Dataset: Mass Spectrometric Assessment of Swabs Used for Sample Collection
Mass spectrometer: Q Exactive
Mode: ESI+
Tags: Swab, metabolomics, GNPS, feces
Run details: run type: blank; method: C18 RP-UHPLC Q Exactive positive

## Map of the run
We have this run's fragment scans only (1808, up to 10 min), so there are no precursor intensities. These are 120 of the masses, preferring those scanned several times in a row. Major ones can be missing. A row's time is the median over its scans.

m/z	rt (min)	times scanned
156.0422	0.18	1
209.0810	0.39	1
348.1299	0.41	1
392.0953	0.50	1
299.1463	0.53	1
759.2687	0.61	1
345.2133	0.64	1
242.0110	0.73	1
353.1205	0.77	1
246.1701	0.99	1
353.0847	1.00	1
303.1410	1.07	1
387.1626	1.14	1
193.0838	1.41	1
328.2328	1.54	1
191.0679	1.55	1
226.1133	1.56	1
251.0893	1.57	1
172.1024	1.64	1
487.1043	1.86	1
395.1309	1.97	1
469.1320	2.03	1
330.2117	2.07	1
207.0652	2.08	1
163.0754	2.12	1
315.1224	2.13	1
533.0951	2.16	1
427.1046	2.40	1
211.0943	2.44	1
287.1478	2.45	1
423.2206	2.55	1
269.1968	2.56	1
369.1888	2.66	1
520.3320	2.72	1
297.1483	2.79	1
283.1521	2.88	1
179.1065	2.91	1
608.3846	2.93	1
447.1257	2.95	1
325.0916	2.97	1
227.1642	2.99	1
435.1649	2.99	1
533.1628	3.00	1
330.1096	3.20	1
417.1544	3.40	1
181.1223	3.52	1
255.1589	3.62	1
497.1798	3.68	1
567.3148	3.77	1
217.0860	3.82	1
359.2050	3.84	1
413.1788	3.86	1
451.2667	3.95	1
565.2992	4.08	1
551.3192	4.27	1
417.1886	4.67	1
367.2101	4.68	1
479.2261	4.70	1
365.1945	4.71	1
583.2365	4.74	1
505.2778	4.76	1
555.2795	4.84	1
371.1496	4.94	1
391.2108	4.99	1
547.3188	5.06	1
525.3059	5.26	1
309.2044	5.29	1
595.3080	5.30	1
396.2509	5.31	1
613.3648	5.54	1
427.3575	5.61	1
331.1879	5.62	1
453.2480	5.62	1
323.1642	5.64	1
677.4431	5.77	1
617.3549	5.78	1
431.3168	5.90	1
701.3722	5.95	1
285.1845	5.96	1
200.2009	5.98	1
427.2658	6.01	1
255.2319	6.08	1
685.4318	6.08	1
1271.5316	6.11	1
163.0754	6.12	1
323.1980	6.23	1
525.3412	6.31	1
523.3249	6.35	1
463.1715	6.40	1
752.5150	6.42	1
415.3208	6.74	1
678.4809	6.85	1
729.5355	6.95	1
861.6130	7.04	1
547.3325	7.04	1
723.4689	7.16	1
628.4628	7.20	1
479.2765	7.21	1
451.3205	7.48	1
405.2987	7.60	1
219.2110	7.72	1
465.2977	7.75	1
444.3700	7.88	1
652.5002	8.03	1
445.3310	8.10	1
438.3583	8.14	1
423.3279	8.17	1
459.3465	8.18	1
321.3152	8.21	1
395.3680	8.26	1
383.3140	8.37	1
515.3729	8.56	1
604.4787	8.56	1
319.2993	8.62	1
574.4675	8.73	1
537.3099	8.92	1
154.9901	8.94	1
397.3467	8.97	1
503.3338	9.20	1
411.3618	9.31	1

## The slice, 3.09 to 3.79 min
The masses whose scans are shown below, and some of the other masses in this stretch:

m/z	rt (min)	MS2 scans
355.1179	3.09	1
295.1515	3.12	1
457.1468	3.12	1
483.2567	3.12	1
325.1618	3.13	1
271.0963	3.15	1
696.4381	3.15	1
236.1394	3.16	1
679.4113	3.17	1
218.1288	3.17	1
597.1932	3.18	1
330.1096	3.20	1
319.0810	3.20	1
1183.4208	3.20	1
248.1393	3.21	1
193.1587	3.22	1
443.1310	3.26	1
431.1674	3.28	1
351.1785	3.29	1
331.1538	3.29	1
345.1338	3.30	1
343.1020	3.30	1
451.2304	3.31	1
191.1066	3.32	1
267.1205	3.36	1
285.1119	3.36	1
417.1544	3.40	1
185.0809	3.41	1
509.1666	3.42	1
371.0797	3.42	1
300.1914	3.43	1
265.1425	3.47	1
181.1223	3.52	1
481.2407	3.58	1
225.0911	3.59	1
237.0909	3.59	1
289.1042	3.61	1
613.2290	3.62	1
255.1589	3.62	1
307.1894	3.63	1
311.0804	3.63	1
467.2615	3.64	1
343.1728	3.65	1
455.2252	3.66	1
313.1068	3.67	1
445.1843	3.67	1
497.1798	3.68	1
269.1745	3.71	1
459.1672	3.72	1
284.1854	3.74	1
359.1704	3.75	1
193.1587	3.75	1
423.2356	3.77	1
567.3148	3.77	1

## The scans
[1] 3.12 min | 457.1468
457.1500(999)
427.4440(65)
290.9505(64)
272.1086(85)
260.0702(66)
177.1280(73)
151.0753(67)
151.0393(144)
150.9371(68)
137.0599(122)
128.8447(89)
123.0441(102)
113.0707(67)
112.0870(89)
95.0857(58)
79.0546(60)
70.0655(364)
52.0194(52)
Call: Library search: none. Tentative formulas, best first: C20H21N6O7+, score 0.16. By mass alone: 123.0441 C7H7O2+, 113.0707 C5H9N2O+, 112.0870 C5H10N3+, 95.0857 C7H11+, 79.0546 C6H7+, 70.0655 C4H8N+. Commonly read as 70.0655 (proline immonium), though other structures fit.

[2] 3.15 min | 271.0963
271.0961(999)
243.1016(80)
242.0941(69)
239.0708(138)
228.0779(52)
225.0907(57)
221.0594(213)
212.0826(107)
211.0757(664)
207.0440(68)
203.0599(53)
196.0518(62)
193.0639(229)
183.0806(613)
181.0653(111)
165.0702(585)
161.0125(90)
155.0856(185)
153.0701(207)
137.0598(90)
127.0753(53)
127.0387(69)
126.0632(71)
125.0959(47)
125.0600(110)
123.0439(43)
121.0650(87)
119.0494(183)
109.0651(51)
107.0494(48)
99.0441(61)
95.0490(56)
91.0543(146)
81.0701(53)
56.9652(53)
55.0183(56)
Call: Tentatively COc1cc(C=Cc2ccc(O)c(C=O)c2)ccc1O or a related isomer (C16H14O4, [M+H]+). (p = 0.50).
Peak formulas, by exact mass:
- 271.0961 precursor
- 243.1016 C15H15O3+ (loss of CO)
- 242.0941 C15H14O3+•
- 239.0708 C15H11O3+ (loss of CH4O)
- 225.0907 C15H13O2+ (loss of CH2O2)
- 221.0594 C15H9O2+
- 212.0826 C14H12O2+•
- 211.0757 C14H11O2+ (loss of C2H4O2)
- 183.0806 C13H11O+ (loss of C3H4O3)
- 181.0653 C13H9O+ (loss of C3H6O3)
- 165.0702 C13H9+
- 155.0856 C12H11+
- 153.0701 C12H9+
- 137.0598 C8H9O2+
- 127.0387 C6H7O3+
- 125.0600 C7H9O2+
- 123.0439 C7H7O2+
- 121.0650 C8H9O+
- 119.0494 C8H7O+
- 109.0651 C7H9O+
- 107.0494 C7H7O+
- 99.0441 C5H7O2+
- 95.0490 C6H7O+
- 91.0543 C7H7+
- 81.0701 C6H9+
- 55.0183 C3H3O+
Chance of each structure for C16H14O4 [M+H]+:
- COc1cc(C=Cc2ccc(O)c(C=O)c2)ccc1O: 0.12
- COc1cc(C=Cc2ccc(O)cc2)cc(C=O)c1O (in silico): 0.05
- other: 0.83

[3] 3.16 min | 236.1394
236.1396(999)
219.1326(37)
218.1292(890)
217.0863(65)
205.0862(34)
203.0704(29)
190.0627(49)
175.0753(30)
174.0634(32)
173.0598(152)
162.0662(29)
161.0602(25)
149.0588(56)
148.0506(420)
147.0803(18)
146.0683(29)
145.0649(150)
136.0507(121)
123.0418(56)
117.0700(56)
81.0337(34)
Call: [M+H]+ of C12H17N3O2; probably 3,N4-Hydroxy-epoxyoctenal-cytosine, CCCCCC(O)c1cnc2cc[nH]c(=O)n12 or a near isomer. (p = 0.77).
Peak formulas, by exact mass:
- 236.1396 precursor
- 218.1292 C12H16N3O+ (loss of H2O)
- 148.0506 C7H6N3O+ (loss of C5H12O)
- 145.0649 C10H9O+ (loss of C2H9N3O)
- 136.0507 C6H6N3O+
- 117.0700 C9H9+
Chance of each structure for C12H17N3O2 [M+H]+:
- 3,N4-Hydroxy-epoxyoctenal-cytosine, CCCCCC(O)c1cnc2cc[nH]c(=O)n12: 0.33
- CCC(O)CCCc1c[nH]c2c(=O)[nH]cnc12: 0.06
- CCC(CO)CCc1c[nH]c2c(=O)[nH]cnc12: 0.05
- other: 0.56

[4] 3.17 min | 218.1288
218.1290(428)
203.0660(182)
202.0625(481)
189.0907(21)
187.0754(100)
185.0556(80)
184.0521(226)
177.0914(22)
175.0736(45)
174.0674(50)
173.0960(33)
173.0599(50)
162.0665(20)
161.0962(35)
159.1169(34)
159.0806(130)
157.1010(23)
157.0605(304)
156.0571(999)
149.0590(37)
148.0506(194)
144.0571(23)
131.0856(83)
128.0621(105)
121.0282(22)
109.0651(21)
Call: Tentative composition C12H16N3O+. (p = 0.58).
Peak formulas, by exact mass:
- 218.1290 precursor
- 159.0806 C11H11O+ (loss of CH5N3)
- 156.0571 C11H8O+•
- 148.0506 C7H6N3O+ (loss of C5H10)
- 131.0856 C10H11+ (loss of C2H5N3O)
- 128.0621 C10H8+•

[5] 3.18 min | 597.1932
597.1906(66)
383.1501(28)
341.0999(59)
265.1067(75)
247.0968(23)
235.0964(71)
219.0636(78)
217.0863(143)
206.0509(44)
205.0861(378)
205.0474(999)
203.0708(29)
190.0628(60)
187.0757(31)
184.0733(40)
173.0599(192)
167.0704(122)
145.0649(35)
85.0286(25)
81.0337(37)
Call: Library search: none. Tentative formulas, best first: C29H34NaO12+, score 0.30.

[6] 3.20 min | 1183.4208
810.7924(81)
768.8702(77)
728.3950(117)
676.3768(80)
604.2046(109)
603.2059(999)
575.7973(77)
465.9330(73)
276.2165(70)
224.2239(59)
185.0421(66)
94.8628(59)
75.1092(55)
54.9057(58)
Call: Tentative composition C56H72NaO26+. Some main peaks are unassigned, so the spectrum may be mixed.

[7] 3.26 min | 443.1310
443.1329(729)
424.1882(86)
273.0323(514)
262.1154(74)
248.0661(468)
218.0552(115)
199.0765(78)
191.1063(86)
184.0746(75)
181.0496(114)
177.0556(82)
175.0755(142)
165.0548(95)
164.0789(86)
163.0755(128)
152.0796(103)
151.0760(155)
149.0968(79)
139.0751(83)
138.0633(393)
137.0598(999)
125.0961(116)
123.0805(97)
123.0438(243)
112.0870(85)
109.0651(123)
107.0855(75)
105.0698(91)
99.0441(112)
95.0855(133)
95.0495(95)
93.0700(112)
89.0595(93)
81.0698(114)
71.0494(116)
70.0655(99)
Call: Tentative composition C21H24NaO9+. May be an in-source fragment. (p = 0.62).
Peak formulas, by exact mass:
- 443.1329 precursor
- 248.0661 C11H13NaO5+•
- 218.0552 C10H11NaO4+•
- 199.0765 C13H11O2+
- 191.1063 C12H15O2+
- 181.0496 C9H9O4+
- 177.0556 C10H9O3+
- 175.0755 C11H11O2+
- 165.0548 C9H9O3+
- 163.0755 C10H11O2+
- 151.0760 C9H11O2+
- 149.0968 C10H13O+
- 139.0751 C8H11O2+
- 137.0598 C8H9O2+
- 123.0805 C8H11O+
- 123.0438 C7H7O2+
- 109.0651 C7H9O+
- 107.0855 C8H11+
- 105.0698 C8H9+
- 99.0441 C5H7O2+
- 95.0855 C7H11+
- 95.0495 C6H7O+
- 93.0700 C7H9+
- 89.0595 C4H9O2+
- 81.0698 C6H9+
- 71.0494 C4H7O+

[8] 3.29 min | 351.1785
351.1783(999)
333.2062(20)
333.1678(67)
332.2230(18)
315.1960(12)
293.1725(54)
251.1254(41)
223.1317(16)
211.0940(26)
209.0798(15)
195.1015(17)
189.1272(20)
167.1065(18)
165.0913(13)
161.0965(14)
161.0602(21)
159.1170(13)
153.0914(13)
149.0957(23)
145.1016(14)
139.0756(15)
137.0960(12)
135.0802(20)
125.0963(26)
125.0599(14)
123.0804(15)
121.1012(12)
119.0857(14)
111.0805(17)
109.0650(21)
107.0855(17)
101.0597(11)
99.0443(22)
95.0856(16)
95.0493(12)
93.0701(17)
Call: Tentative composition C17H28NaO6+. (p = 0.63).
Peak formulas, by exact mass:
- 351.1783 precursor
- 333.1678 C17H26NaO5+ (loss of H2O)
- 293.1725 C15H26NaO4+ (loss of C2H2O2)
- 251.1254 C12H20NaO4+
- 211.0940 C9H16NaO4+
- 195.1015 C11H15O3+
- 189.1272 C13H17O+
- 167.1065 C10H15O2+
- 165.0913 C10H13O2+
- 161.0965 C11H13O+
- 161.0602 C10H9O2+
- 159.1170 C12H15+
- 153.0914 C9H13O2+
- 149.0957 C10H13O+
- 145.1016 C11H13+
- 139.0756 C8H11O2+
- 137.0960 C9H13O+
- 135.0802 C9H11O+
- 125.0599 C7H9O2+
- 123.0804 C8H11O+
- 119.0857 C9H11+
- 111.0805 C7H11O+
- 109.0650 C7H9O+
- 107.0855 C8H11+
- 101.0597 C5H9O2+
- 99.0443 C5H7O2+
- 95.0856 C7H11+
- 95.0493 C6H7O+
- 93.0701 C7H9+

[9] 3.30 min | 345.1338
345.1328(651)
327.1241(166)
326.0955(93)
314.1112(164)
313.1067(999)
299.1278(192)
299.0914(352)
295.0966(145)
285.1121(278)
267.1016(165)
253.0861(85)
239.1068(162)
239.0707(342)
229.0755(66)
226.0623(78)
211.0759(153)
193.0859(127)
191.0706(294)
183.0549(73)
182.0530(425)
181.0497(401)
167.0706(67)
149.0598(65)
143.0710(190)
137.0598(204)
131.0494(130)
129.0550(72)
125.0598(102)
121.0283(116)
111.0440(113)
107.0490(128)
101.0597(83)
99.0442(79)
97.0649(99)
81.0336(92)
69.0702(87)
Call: C19H21O6+; most likely C19H20O6 as [M+H]+. No structure assigned. (p = 0.89).
Peak formulas, by exact mass:
- 345.1328 precursor
- 327.1241 C19H19O5+ (loss of H2O)
- 313.1067 C18H17O5+ (loss of CH4O)
- 299.1278 C18H19O4+ (loss of CH2O2)
- 299.0914 C17H15O5+ (loss of C2H6O)
- 295.0966 C18H15O4+
- 285.1121 C17H17O4+ (loss of C2H4O2)
- 267.1016 C17H15O3+ (loss of C2H6O3)
- 253.0861 C16H13O3+ (loss of C3H8O3)
- 239.1068 C16H15O2+
- 239.0707 C15H11O3+
- 211.0759 C14H11O2+
- 193.0859 C11H13O3+
- 191.0706 C11H11O3+
- 181.0497 C9H9O4+
- 167.0706 C9H11O3+
- 149.0598 C9H9O2+
- 143.0710 C7H11O3+
- 137.0598 C8H9O2+
- 131.0494 C9H7O+
- 129.0550 C6H9O3+
- 125.0598 C7H9O2+
- 121.0283 C7H5O2+
- 111.0440 C6H7O2+
- 107.0490 C7H7O+
- 101.0597 C5H9O2+
- 99.0442 C5H7O2+
- 97.0649 C6H9O+
- 81.0336 C5H5O+
- 69.0702 C5H9+

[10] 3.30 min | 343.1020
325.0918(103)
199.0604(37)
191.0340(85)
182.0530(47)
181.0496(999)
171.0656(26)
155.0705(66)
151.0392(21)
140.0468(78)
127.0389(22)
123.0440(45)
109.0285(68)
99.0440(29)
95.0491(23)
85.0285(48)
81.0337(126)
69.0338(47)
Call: Tentatively COc1cc(C(=O)OCC2OC(O)C(O)C(O)C2O)cc(OC)c1O or a related isomer (C15H20O10, [M+H-H2O]+). (p = 0.52).
Peak formulas, by exact mass:
- 325.0918 C15H17O8+ (loss of H2O)
- 191.0340 C10H7O4+
- 181.0496 C9H9O4+
- 155.0705 C8H11O3+
- 123.0440 C7H7O2+
- 109.0285 C6H5O2+
- 85.0285 C4H5O2+
- 81.0337 C5H5O+
- 69.0338 C4H5O+
Chance of each structure for C15H20O10 [M+H-H2O]+:
- COc1cc(C(=O)OCC2OC(O)C(O)C(O)C2O)cc(OC)c1O: 0.41
- Benzoic acid + 1O, 2MeO, O-Hex, COc1cc(C(=O)OC2OC(CO)C(O)C(O)C2O)cc(OC)c1O: 0.05
- other: 0.54

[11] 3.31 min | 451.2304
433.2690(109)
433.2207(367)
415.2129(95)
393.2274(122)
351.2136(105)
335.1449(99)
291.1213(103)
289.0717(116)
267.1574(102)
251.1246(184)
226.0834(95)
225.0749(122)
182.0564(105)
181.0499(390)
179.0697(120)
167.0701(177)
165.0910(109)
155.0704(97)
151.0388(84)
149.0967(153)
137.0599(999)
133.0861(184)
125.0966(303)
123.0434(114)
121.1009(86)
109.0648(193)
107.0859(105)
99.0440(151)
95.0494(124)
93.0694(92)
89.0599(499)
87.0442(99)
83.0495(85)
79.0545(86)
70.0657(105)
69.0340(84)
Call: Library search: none. No formula scored well. Mass differences fit H2O to 433.2207. By mass alone: 155.0704 C8H11O3+, 149.0967 C10H13O+, 133.0861 C6H13O3+, 109.0648 C7H9O+, 107.0859 C8H11+, 99.0440 C5H7O2+, 95.0494 C6H7O+, 93.0694 C7H9+, 89.0599 C4H9O2+, 87.0442 C4H7O2+, 83.0495 C5H7O+, 79.0545 C6H7+, 70.0657 C4H8N+, 69.0340 C4H5O+. Commonly read as 133.0861 (polyethylene glycol unit), 89.0599 (polyethylene glycol unit), though other structures fit.

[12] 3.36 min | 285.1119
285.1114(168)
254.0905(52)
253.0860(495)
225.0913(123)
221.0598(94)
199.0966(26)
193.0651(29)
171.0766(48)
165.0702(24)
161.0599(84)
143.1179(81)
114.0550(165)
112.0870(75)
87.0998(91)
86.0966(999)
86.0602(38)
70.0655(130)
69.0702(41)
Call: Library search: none. No formula scored well. Mass differences fit CH4O to 253.0860, C2H4O2 to 225.0913. By mass alone: 143.1179 C7H15N2O+, 114.0550 C5H8NO2+, 112.0870 C5H10N3+, 86.0966 C5H12N+, 70.0655 C4H8N+. Commonly read as 86.0966 (leucine or isoleucine immonium), though other structures fit.

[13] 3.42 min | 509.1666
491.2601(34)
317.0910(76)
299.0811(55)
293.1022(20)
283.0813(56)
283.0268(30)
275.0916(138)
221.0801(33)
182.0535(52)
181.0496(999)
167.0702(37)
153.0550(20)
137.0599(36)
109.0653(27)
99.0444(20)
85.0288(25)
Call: C24H29O12+; most likely C24H28O12 as [M+H]+. No structure assigned. (p = 0.80).
Peak formulas, by exact mass:
- 283.0813 C13H15O7+
- 275.0916 C15H15O5+
- 181.0496 C9H9O4+

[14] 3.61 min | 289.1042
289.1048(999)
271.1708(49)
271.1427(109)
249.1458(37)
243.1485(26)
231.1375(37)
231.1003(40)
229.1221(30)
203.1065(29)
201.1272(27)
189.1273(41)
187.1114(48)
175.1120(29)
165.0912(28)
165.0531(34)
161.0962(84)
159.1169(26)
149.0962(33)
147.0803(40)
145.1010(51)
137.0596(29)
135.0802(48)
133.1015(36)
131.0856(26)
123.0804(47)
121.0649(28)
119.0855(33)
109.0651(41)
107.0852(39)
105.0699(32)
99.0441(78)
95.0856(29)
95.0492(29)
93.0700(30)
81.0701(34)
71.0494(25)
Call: C14H18NaO5+; most likely C14H18O5 as [M+Na]+. No structure assigned. (p = 0.75).
Peak formulas, by exact mass:
- 289.1048 precursor
- 231.1003 C12H16NaO3+ (loss of C2H2O2)
- 203.1065 C13H15O2+ (loss of CH3NaO3)
- 187.1114 C13H15O+
- 175.1120 C12H15O+
- 165.0912 C10H13O2+
- 165.0531 C7H10NaO3+
- 161.0962 C11H13O+
- 159.1169 C12H15+
- 149.0962 C10H13O+
- 147.0803 C10H11O+
- 145.1010 C11H13+
- 137.0596 C8H9O2+
- 135.0802 C9H11O+
- 133.1015 C10H13+
- 131.0856 C10H11+
- 123.0804 C8H11O+
- 121.0649 C8H9O+
- 119.0855 C9H11+
- 109.0651 C7H9O+
- 107.0852 C8H11+
- 105.0699 C8H9+
- 99.0441 C5H7O2+
- 95.0856 C7H11+
- 95.0492 C6H7O+
- 93.0700 C7H9+
- 81.0701 C6H9+
- 71.0494 C4H7O+

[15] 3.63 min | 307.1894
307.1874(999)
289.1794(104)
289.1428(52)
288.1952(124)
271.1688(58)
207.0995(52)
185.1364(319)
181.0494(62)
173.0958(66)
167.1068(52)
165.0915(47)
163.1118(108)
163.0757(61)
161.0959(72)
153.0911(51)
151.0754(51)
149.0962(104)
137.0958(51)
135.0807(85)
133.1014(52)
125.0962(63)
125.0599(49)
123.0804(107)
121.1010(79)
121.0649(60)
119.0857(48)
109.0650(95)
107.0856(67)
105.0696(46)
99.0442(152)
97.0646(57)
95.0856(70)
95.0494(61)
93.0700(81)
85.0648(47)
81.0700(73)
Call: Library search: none. No formula scored well. Mass differences fit H2O to 289.1794, 2 H2O to 271.1688. By mass alone: 165.0915 C10H13O2+, 163.1118 C11H15O+, 149.0962 C10H13O+, 135.0807 C9H11O+, 133.1014 C10H13+, 125.0599 C7H9O2+, 123.0804 C8H11O+, 121.0649 C8H9O+, 119.0857 C9H11+, 109.0650 C7H9O+, 107.0856 C8H11+, 105.0696 C8H9+, 99.0442 C5H7O2+, 97.0646 C6H9O+, 95.0856 C7H11+, 95.0494 C6H7O+, 93.0700 C7H9+, 85.0648 C5H9O+, 81.0700 C6H9+.

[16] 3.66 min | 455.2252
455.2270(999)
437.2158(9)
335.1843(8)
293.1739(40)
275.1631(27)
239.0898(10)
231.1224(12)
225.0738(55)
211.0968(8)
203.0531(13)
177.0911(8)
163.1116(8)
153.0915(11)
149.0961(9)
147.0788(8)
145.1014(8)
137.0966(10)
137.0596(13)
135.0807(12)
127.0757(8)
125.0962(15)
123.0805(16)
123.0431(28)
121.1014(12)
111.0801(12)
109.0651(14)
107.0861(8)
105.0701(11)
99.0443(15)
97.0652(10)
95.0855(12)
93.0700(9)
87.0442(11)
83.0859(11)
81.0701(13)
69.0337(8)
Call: Tentative composition C21H36NaO9+. (p = 0.80).
Peak formulas, by exact mass:
- 455.2270 precursor
- 437.2158 C21H34NaO8+ (loss of H2O)
- 293.1739 C17H25O4+
- 239.0898 C10H16NaO5+
- 231.1224 C11H19O5+
- 225.0738 C9H14NaO5+
- 211.0968 C11H15O4+
- 203.0531 C6H12NaO6+
- 177.0911 C11H13O2+
- 163.1116 C11H15O+
- 153.0915 C9H13O2+
- 149.0961 C10H13O+
- 147.0788 C8H12NaO+
- 145.1014 C11H13+
- 137.0966 C9H13O+
- 137.0596 C8H9O2+
- 135.0807 C9H11O+
- 127.0757 C7H11O2+
- 123.0805 C8H11O+
- 111.0801 C7H11O+
- 109.0651 C7H9O+
- 107.0861 C8H11+
- 105.0701 C8H9+
- 99.0443 C5H7O2+
- 97.0652 C6H9O+
- 95.0855 C7H11+
- 93.0700 C7H9+
- 87.0442 C4H7O2+
- 83.0859 C6H11+
- 81.0701 C6H9+
- 69.0337 C4H5O+

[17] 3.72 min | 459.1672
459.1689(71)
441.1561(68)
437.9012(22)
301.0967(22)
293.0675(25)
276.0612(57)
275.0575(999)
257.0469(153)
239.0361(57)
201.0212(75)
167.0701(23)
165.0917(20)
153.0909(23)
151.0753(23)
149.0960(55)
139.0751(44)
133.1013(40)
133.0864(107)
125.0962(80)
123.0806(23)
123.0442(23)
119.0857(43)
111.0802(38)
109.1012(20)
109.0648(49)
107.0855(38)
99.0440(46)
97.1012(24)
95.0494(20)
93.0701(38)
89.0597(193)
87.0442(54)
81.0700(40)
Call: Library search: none. Tentative formulas, best first: C25H23N4O5+, score 0.10. By mass alone: 149.0960 C10H13O+, 133.0864 C6H13O3+, 89.0597 C4H9O2+, 87.0442 C4H7O2+. Commonly read as 89.0597 (polyethylene glycol unit), though other structures fit.

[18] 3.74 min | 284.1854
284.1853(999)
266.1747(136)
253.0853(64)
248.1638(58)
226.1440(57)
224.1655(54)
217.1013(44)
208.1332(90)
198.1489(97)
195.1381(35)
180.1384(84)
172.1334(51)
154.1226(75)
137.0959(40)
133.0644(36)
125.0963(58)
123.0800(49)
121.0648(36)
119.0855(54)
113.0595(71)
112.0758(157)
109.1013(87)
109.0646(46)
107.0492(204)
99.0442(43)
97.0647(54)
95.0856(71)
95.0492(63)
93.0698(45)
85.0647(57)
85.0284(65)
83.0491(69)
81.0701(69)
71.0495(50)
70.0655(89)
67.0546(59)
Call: Composition C15H26NO4+; not identified further. (p = 0.97).
Peak formulas, by exact mass:
- 284.1853 precursor
- 266.1747 C15H24NO3+ (loss of H2O)
- 248.1638 C15H22NO2+ (loss of 2 H2O)
- 226.1440 C12H20NO3+ (loss of C3H6O)
- 224.1655 C13H22NO2+ (loss of C2H4O2)
- 208.1332 C12H18NO2+ (loss of C3H8O2)
- 198.1489 C11H20NO2+ (loss of C4H6O2)
- 195.1381 C12H19O2+ (loss of C3H7NO2)
- 180.1384 C11H18NO+
- 172.1334 C9H18NO2+
- 154.1226 C9H16NO+
- 137.0959 C9H13O+
- 133.0644 C9H9O+
- 123.0800 C8H11O+
- 121.0648 C8H9O+
- 119.0855 C9H11+
- 113.0595 C6H9O2+
- 112.0758 C6H10NO+
- 109.1013 C8H13+
- 109.0646 C7H9O+
- 107.0492 C7H7O+
- 99.0442 C5H7O2+
- 97.0647 C6H9O+
- 95.0856 C7H11+
- 95.0492 C6H7O+
- 93.0698 C7H9+
- 85.0647 C5H9O+
- 85.0284 C4H5O2+
- 83.0491 C5H7O+
- 81.0701 C6H9+
- 71.0495 C4H7O+
- 70.0655 C4H8N+
- 67.0546 C5H7+

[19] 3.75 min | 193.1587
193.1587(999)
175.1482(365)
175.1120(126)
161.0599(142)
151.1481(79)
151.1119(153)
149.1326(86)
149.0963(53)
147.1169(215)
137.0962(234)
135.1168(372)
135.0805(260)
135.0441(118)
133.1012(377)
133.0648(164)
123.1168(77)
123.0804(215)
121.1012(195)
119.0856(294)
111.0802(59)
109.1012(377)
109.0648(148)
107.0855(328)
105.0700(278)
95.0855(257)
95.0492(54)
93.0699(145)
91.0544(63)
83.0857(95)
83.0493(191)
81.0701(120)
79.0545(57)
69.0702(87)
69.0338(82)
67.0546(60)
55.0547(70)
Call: Composition C13H21O+; not identified further. (p = 1.00).
Peak formulas, by exact mass:
- 193.1587 precursor
- 175.1482 C13H19+ (loss of H2O)
- 151.1481 C11H19+ (loss of C2H2O)
- 151.1119 C10H15O+ (loss of C3H6)
- 149.1326 C11H17+ (loss of C2H4O)
- 149.0963 C10H13O+ (loss of C3H8)
- 147.1169 C11H15+ (loss of C2H6O)
- 137.0962 C9H13O+ (loss of C4H8)
- 135.1168 C10H15+ (loss of C3H6O)
- 135.0805 C9H11O+ (loss of C4H10)
- 133.1012 C10H13+ (loss of C3H8O)
- 123.1168 C9H15+ (loss of C4H6O)
- 123.0804 C8H11O+ (loss of C5H10)
- 119.0856 C9H11+ (loss of C4H10O)
- 111.0802 C7H11O+ (loss of C6H10)
- 109.1012 C8H13+ (loss of C5H8O)
- 109.0648 C7H9O+ (loss of C6H12)
- 107.0855 C8H11+ (loss of C5H10O)
- 105.0700 C8H9+ (loss of C5H12O)
- 95.0855 C7H11+ (loss of C6H10O)
- 95.0492 C6H7O+ (loss of C7H14)
- 93.0699 C7H9+
- 91.0544 C7H7+
- 83.0857 C6H11+
- 83.0493 C5H7O+
- 81.0701 C6H9+
- 79.0545 C6H7+
- 69.0702 C5H9+
- 69.0338 C4H5O+
- 67.0546 C5H7+
- 55.0547 C4H7+
Chance of each structure for C13H20O [M+H]+:
- beta-ionone, CC(=O)C=CC1=C(C)CCCC1(C)C: 0.26
- 4-[(E)-but-2-enylidene]-3,5,5-trimethylcyclohex-2-en-1-ol, CC=CC=C1C(C)=CC(O)CC1(C)C: 0.04
- other: 0.70

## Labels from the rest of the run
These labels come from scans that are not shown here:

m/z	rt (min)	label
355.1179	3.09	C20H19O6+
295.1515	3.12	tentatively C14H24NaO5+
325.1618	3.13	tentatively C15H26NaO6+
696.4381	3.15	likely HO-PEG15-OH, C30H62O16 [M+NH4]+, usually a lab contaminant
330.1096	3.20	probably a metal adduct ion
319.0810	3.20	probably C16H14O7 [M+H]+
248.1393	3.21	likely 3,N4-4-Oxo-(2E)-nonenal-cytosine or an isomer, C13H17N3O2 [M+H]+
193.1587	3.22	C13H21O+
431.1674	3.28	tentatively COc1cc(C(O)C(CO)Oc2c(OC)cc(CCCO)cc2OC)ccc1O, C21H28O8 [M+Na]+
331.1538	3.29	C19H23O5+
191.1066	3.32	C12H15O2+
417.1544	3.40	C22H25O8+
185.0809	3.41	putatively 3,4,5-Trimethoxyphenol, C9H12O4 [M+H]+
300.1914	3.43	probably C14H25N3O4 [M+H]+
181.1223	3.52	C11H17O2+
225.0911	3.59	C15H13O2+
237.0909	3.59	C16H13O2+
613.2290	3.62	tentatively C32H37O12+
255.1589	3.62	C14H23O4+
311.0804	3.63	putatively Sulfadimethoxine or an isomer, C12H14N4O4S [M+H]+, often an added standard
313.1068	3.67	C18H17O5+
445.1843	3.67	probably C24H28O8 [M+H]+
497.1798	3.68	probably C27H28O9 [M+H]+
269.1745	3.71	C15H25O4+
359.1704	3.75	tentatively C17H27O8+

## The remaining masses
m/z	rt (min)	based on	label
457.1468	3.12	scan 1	unknown
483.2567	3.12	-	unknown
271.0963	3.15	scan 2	tentatively COc1cc(C=Cc2ccc(O)c(C=O)c2)ccc1O or an isomer, C16H14O4 [M+H]+
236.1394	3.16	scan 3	likely 3,N4-Hydroxy-epoxyoctenal-cytosine or an isomer, C12H17N3O2 [M+H]+
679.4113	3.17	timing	probably [M+H]+ of the molecule that gives 696.4381 (likely HO-PEG15-OH), usually a lab contaminant
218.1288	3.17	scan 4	tentatively C12H16N3O+
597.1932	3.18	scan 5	unknown
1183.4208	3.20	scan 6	tentatively C56H72NaO26+ (the spectrum may be mixed)
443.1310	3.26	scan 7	tentatively C21H24NaO9+
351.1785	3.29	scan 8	tentatively C17H28NaO6+
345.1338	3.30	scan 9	probably C19H20O6 [M+H]+
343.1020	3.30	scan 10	tentatively COc1cc(C(=O)OCC2OC(O)C(O)C(O)C2O)cc(OC)c1O or an isomer, C15H20O10 [M+H-H2O]+
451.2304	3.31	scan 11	unknown
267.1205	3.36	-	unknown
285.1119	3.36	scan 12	unknown
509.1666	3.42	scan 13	probably C24H28O12 [M+H]+
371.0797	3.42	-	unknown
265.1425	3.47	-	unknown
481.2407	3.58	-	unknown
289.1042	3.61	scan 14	probably C14H18O5 [M+Na]+
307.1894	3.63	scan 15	unknown
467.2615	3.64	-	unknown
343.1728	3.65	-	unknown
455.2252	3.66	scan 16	tentatively C21H36NaO9+
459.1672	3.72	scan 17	unknown
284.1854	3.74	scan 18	C15H26NO4+
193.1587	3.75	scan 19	C13H21O+
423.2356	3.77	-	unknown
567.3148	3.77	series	probably an ethoxylated polymer, one of a series with steps of C2H4O

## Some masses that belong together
- At 3.15 min, 2 masses probably come from one molecule, likely HO-PEG15-OH (C30H62O16), usually a lab contaminant: 696.4381 [M+NH4]+ and 679.4113 [M+H]+.